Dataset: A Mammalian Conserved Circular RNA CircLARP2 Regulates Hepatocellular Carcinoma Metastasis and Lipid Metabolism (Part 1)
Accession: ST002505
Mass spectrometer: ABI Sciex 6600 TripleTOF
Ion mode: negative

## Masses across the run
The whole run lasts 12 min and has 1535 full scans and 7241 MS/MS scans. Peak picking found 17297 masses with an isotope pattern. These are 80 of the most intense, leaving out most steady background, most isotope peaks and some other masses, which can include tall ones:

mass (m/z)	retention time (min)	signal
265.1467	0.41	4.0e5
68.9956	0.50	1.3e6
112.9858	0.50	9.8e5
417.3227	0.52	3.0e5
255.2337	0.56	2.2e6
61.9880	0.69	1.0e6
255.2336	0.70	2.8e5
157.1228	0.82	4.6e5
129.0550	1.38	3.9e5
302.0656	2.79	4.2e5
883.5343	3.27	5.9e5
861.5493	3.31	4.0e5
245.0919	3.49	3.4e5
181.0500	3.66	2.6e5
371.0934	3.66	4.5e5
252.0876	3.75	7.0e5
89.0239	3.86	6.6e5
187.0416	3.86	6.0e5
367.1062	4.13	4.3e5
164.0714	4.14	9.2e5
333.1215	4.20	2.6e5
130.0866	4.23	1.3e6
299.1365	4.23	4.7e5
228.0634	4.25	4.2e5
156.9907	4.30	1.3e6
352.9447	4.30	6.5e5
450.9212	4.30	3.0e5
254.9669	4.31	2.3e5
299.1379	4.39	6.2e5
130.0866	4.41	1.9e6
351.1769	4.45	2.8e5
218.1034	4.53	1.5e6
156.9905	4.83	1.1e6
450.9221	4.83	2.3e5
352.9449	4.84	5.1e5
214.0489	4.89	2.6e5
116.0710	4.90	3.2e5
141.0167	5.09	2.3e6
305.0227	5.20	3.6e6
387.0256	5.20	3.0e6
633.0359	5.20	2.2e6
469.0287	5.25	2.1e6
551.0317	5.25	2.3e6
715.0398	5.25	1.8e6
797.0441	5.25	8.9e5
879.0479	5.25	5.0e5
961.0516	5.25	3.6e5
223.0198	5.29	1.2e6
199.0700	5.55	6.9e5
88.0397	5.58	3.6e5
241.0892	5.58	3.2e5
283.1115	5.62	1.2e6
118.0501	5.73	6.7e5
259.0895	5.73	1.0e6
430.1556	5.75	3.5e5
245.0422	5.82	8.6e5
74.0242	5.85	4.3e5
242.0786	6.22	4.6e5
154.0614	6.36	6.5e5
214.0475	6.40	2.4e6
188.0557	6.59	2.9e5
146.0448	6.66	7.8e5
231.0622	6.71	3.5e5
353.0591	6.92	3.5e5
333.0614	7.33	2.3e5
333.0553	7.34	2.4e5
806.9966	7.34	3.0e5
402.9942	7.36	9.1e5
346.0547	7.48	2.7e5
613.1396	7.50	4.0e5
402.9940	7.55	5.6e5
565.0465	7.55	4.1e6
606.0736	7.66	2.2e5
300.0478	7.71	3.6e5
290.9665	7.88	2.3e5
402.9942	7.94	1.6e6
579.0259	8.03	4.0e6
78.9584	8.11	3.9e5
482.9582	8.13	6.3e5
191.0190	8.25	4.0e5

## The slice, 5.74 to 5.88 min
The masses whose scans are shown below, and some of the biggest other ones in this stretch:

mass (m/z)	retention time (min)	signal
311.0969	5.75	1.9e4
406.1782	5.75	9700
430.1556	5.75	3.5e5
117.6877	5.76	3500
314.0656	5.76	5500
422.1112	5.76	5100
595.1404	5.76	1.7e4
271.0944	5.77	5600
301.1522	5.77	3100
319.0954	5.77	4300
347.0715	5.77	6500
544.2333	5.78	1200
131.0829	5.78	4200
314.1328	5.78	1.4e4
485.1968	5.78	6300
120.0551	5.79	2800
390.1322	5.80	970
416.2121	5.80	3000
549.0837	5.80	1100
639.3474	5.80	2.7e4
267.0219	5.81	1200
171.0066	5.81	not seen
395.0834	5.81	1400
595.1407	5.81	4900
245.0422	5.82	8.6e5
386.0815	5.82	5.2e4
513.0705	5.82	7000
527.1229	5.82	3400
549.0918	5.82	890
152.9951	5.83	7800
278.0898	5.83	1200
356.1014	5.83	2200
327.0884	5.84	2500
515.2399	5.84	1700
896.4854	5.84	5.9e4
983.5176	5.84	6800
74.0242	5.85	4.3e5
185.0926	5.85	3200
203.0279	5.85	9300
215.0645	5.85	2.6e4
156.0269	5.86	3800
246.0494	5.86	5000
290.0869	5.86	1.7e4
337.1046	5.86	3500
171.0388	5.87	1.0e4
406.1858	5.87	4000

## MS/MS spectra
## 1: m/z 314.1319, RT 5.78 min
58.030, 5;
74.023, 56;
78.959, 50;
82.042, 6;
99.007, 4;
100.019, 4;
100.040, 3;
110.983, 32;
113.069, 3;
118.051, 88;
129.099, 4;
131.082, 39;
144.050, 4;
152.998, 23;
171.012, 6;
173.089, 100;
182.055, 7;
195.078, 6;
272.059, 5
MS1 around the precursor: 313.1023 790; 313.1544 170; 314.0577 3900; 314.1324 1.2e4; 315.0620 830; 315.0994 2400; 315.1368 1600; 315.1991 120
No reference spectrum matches. Formula: undetermined. Low-mass fragments fit 131.082 C5H11N2O2-, 118.051 C4H8NO3-, 74.023 C2H4NO2-. Often a marker: 74.023 (glycinate); isomers are possible.

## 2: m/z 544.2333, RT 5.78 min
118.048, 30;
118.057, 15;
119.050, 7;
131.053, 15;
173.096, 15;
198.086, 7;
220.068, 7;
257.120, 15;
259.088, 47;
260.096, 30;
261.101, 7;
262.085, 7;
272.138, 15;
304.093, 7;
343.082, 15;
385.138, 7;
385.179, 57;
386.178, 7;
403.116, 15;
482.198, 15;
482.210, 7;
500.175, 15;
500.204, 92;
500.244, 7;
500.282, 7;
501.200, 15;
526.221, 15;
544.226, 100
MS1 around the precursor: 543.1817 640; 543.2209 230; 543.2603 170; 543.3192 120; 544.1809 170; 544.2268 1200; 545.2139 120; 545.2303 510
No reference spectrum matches. Formula candidates: C24H38N3O9S- 0.15. Mass differences fit H2O to 526.221.

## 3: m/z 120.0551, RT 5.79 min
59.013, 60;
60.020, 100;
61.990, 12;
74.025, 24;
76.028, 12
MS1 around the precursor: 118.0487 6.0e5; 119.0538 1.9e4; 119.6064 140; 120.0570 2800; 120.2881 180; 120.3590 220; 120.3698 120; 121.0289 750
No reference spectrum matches. Formula: undetermined. Low-mass fragments fit 74.025 C2H4NO2-, 59.013 C2H3O2-. Often a marker: 74.025 (glycinate); isomers are possible. The spectrum may be mixed.

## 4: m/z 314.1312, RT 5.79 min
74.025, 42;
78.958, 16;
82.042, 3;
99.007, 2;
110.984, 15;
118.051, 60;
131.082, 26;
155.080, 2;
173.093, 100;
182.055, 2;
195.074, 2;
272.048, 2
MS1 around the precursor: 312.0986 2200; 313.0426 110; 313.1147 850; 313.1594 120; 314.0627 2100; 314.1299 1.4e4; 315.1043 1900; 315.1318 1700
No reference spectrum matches. Formula: undetermined. Low-mass fragments fit 131.082 C5H11N2O2-, 118.051 C4H8NO3-, 74.025 C2H4NO2-. Often a marker: 74.025 (glycinate); isomers are possible.

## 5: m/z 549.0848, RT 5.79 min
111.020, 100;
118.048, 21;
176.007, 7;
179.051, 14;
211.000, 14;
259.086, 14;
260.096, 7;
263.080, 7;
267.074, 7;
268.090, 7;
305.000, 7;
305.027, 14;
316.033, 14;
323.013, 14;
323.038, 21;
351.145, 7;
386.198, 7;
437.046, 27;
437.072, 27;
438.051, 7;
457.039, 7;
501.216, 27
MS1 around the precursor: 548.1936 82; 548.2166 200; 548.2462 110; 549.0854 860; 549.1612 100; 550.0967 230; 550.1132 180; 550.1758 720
[M-H]- of C18H23N4O14P; best candidate, uncertain: Uridylyl-(3',5')-uridine, O=c1ccn(C2OC(COP(=O)(O)OC3C(CO)OC(n4ccc(=O)[nH]c4=O)C3O)C(O)C2O)c(=O)[nH]1. (p = 0.55). Likely class: Pyrimidine nucleotides. This scan alone may not settle the call.
Chance of each structure for C18H23N4O14P [M-H]-: Uridylyl-(3',5')-uridine, O=c1ccn(C2OC(COP(=O)(O)OC3C(CO)OC(n4ccc(=O)[nH]c4=O)C3O)C(O)C2O)c(=O)[nH]1, p=0.55; O=c1ccn(C2OC(COP(=O)(O)OC3C(O)C(CO)OC3n3ccc(=O)[nH]c3=O)C(O)C2O)c(=O)[nH]1, p=0.10; O=c1ccn(C2OC(COP(=O)(O)OCC3OC(n4ccc(=O)[nH]c4=O)C(O)C3O)C(O)C2O)c(=O)[nH]1, p=0.03; none of these, p=0.32
Peak assignments: 437.072: C13H18N4O11P- (C5H4O3 lost); 316.033: C10H11N3O7P-; 179.051: C13H7O-; 111.020: C4H3N2O2-

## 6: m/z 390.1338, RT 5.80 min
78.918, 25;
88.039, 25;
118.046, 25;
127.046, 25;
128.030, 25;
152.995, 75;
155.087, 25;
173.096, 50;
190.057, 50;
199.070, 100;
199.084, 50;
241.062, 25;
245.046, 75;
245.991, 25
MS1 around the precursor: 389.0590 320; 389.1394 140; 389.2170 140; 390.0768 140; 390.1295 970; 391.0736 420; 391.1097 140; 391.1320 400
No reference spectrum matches. Formula candidates: C15H24N3O7S- 0.11. Low-mass fragments fit 155.087 C12H11-.

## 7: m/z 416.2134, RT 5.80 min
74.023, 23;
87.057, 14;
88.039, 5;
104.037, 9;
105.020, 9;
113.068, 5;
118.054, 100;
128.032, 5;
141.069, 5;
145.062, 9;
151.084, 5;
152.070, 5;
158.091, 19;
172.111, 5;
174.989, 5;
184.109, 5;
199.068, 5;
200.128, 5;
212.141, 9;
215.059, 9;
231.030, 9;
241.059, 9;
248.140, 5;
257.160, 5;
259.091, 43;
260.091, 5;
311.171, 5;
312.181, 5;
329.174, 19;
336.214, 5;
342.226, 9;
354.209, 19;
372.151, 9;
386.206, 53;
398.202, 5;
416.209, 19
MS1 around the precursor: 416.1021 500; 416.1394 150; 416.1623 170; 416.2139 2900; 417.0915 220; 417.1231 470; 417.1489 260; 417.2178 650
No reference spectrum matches. Formula: undetermined. Low-mass fragments fit 105.020 C3H5O4-, 87.057 C3H7N2O-, 74.023 C2H4NO2-. Often a marker: 74.023 (glycinate); isomers are possible.

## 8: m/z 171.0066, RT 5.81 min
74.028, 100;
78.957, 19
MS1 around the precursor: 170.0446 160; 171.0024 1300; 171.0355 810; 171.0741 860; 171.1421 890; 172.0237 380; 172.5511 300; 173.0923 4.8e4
Tentative composition C3H8O6P-. This ion alone may not settle the call.

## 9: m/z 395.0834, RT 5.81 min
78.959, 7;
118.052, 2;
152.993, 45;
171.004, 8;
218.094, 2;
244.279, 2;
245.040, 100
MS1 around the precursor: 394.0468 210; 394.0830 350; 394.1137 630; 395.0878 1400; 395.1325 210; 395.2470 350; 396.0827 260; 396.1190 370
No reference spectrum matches. Formula candidates: C18H20ClN2O4S- 0.14.

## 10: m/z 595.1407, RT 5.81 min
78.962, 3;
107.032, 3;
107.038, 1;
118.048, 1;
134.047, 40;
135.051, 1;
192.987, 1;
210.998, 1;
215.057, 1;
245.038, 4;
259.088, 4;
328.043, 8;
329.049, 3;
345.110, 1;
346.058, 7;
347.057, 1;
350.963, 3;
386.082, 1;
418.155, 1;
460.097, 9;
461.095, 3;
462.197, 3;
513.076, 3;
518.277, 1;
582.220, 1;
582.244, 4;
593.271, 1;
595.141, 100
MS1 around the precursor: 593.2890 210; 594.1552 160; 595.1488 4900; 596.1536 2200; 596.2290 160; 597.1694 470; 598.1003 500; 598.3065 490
C20H24N10O10P-; most likely C20H25N10O10P as [M-H]-. No structure assigned. (p = 0.75). Likely class: Purine nucleotides.
Chance of each structure for C20H25N10O10P [M-H]-: Nc1ncnc2c1ncn2C1OC(COP(=O)(O)OC2C(CO)OC(n3cnc4c(N)ncnc43)C2O)C(O)C1O, p=0.21; Nc1ncnc2c1ncn2C1OC(COP(=O)(O)OC2C(O)C(CO)OC2n2cnc3c(N)ncnc32)C(O)C1O, p=0.17; Nc1ncnc2c1ncn2C1OC(COP(=O)(O)OCC2OC(n3cnc4c(N)ncnc43)C(O)C2O)C(O)C1O, p=0.15; none of these, p=0.47
Peak assignments: 595.141: precursor; 513.076: C18H14N10O7P-; 134.047: C5H4N5-

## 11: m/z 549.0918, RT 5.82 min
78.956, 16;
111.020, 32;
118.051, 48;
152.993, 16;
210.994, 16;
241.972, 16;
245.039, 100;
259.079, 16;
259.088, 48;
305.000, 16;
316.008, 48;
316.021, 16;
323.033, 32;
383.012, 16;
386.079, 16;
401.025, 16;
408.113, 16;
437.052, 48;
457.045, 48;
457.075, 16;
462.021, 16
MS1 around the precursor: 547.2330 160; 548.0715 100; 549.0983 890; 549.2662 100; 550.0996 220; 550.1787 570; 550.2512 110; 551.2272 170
Tentative composition C18H22N4O14P-. This scan alone may not settle the call. (p = 0.53).
Chance of each structure for C18H23N4O14P [M-H]-: Uridylyl-(3',5')-uridine, O=c1ccn(C2OC(COP(=O)(O)OC3C(CO)OC(n4ccc(=O)[nH]c4=O)C3O)C(O)C2O)c(=O)[nH]1, p=0.27; O=c1ccn(C2OC(COP(=O)(O)OC3C(O)C(CO)OC3n3ccc(=O)[nH]c3=O)C(O)C2O)c(=O)[nH]1, p=0.05; none of these, p=0.68
Peak assignments: 241.972: C4H5NO9P-; 118.051: C4H8NO3-; 111.020: C4H3N2O2-

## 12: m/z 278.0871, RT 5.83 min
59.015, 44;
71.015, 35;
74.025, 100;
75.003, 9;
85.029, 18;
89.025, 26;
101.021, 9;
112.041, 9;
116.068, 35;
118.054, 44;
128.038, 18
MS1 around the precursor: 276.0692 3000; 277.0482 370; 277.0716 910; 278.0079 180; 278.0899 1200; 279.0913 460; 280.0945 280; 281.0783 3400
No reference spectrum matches. Formula: undetermined. Low-mass fragments fit 112.041 C5H6NO2-, 74.025 C2H4NO2-, 59.015 C2H3O2-. Often a marker: 74.025 (glycinate); isomers are possible.

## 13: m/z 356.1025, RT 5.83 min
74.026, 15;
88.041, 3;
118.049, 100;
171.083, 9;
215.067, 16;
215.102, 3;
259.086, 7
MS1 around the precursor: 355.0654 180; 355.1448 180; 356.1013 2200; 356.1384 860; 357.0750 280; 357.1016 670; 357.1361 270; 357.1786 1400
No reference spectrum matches. Formula: undetermined. Low-mass fragments fit 74.026 C2H4NO2-. Often a marker: 74.026 (glycinate); isomers are possible.

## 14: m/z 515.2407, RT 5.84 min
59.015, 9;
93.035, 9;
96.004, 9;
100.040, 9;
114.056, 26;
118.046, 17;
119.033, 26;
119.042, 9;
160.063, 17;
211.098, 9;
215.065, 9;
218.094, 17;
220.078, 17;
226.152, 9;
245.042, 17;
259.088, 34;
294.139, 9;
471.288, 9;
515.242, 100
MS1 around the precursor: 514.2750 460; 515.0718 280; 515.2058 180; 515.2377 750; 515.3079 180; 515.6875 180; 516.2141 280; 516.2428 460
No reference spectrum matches. Formula: undetermined. Low-mass fragments fit 114.056 C5H8NO2-, 100.040 C4H6NO2-, 59.015 C2H3O2-. The spectrum may be mixed.

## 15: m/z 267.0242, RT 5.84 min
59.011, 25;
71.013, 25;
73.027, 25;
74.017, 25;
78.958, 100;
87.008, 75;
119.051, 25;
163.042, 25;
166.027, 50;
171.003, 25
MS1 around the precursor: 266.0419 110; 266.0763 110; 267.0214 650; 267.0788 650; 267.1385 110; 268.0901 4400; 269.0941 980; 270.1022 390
[M+Na-2H]- of C6H15O8P; best candidate, uncertain: glycero-3-phospho-(1'-glycerol), O=P(O)(OCC(O)CO)OCC(O)CO. This ion alone may not settle the call. (p = 0.58) The spectrum may be mixed.
Peak assignments: 87.008: C3H3O3-; 78.958: O3P- (C6H13NaO5 lost); 71.013: C3H3O2-

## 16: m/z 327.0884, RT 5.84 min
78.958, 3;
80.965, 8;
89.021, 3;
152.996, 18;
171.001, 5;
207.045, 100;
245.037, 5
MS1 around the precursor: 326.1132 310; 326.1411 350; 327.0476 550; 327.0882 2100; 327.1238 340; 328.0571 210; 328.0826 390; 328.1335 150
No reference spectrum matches. Formula: undetermined.

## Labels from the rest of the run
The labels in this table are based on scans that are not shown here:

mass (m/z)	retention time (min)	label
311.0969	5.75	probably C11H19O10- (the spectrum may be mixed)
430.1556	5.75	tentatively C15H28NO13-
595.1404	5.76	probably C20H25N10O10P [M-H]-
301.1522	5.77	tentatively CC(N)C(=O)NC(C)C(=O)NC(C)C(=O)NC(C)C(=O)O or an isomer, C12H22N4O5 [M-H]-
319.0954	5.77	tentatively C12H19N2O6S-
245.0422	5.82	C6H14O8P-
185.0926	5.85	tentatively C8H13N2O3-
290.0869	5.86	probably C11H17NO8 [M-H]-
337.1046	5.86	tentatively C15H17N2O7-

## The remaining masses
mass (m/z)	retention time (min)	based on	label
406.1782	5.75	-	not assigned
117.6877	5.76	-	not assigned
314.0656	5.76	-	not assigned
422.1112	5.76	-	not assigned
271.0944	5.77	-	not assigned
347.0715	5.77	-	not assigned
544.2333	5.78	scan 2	not assigned
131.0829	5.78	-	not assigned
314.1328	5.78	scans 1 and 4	not assigned
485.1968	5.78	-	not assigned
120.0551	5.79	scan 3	not assigned
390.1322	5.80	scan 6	not assigned
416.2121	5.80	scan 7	not assigned
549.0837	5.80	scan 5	tentatively Uridylyl-(3',5')-uridine, C18H23N4O14P [M-H]-
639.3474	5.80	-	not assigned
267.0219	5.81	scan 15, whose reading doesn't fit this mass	not assigned
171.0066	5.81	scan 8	tentatively C3H8O6P- (not in the survey scan, so doubtful)
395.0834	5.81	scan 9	not assigned
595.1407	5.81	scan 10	probably C20H25N10O10P [M-H]-
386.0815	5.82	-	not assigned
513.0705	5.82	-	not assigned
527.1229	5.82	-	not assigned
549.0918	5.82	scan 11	tentatively C18H22N4O14P-
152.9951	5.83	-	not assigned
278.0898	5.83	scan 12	not assigned
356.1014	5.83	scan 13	not assigned
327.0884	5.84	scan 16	not assigned
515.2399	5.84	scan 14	not assigned
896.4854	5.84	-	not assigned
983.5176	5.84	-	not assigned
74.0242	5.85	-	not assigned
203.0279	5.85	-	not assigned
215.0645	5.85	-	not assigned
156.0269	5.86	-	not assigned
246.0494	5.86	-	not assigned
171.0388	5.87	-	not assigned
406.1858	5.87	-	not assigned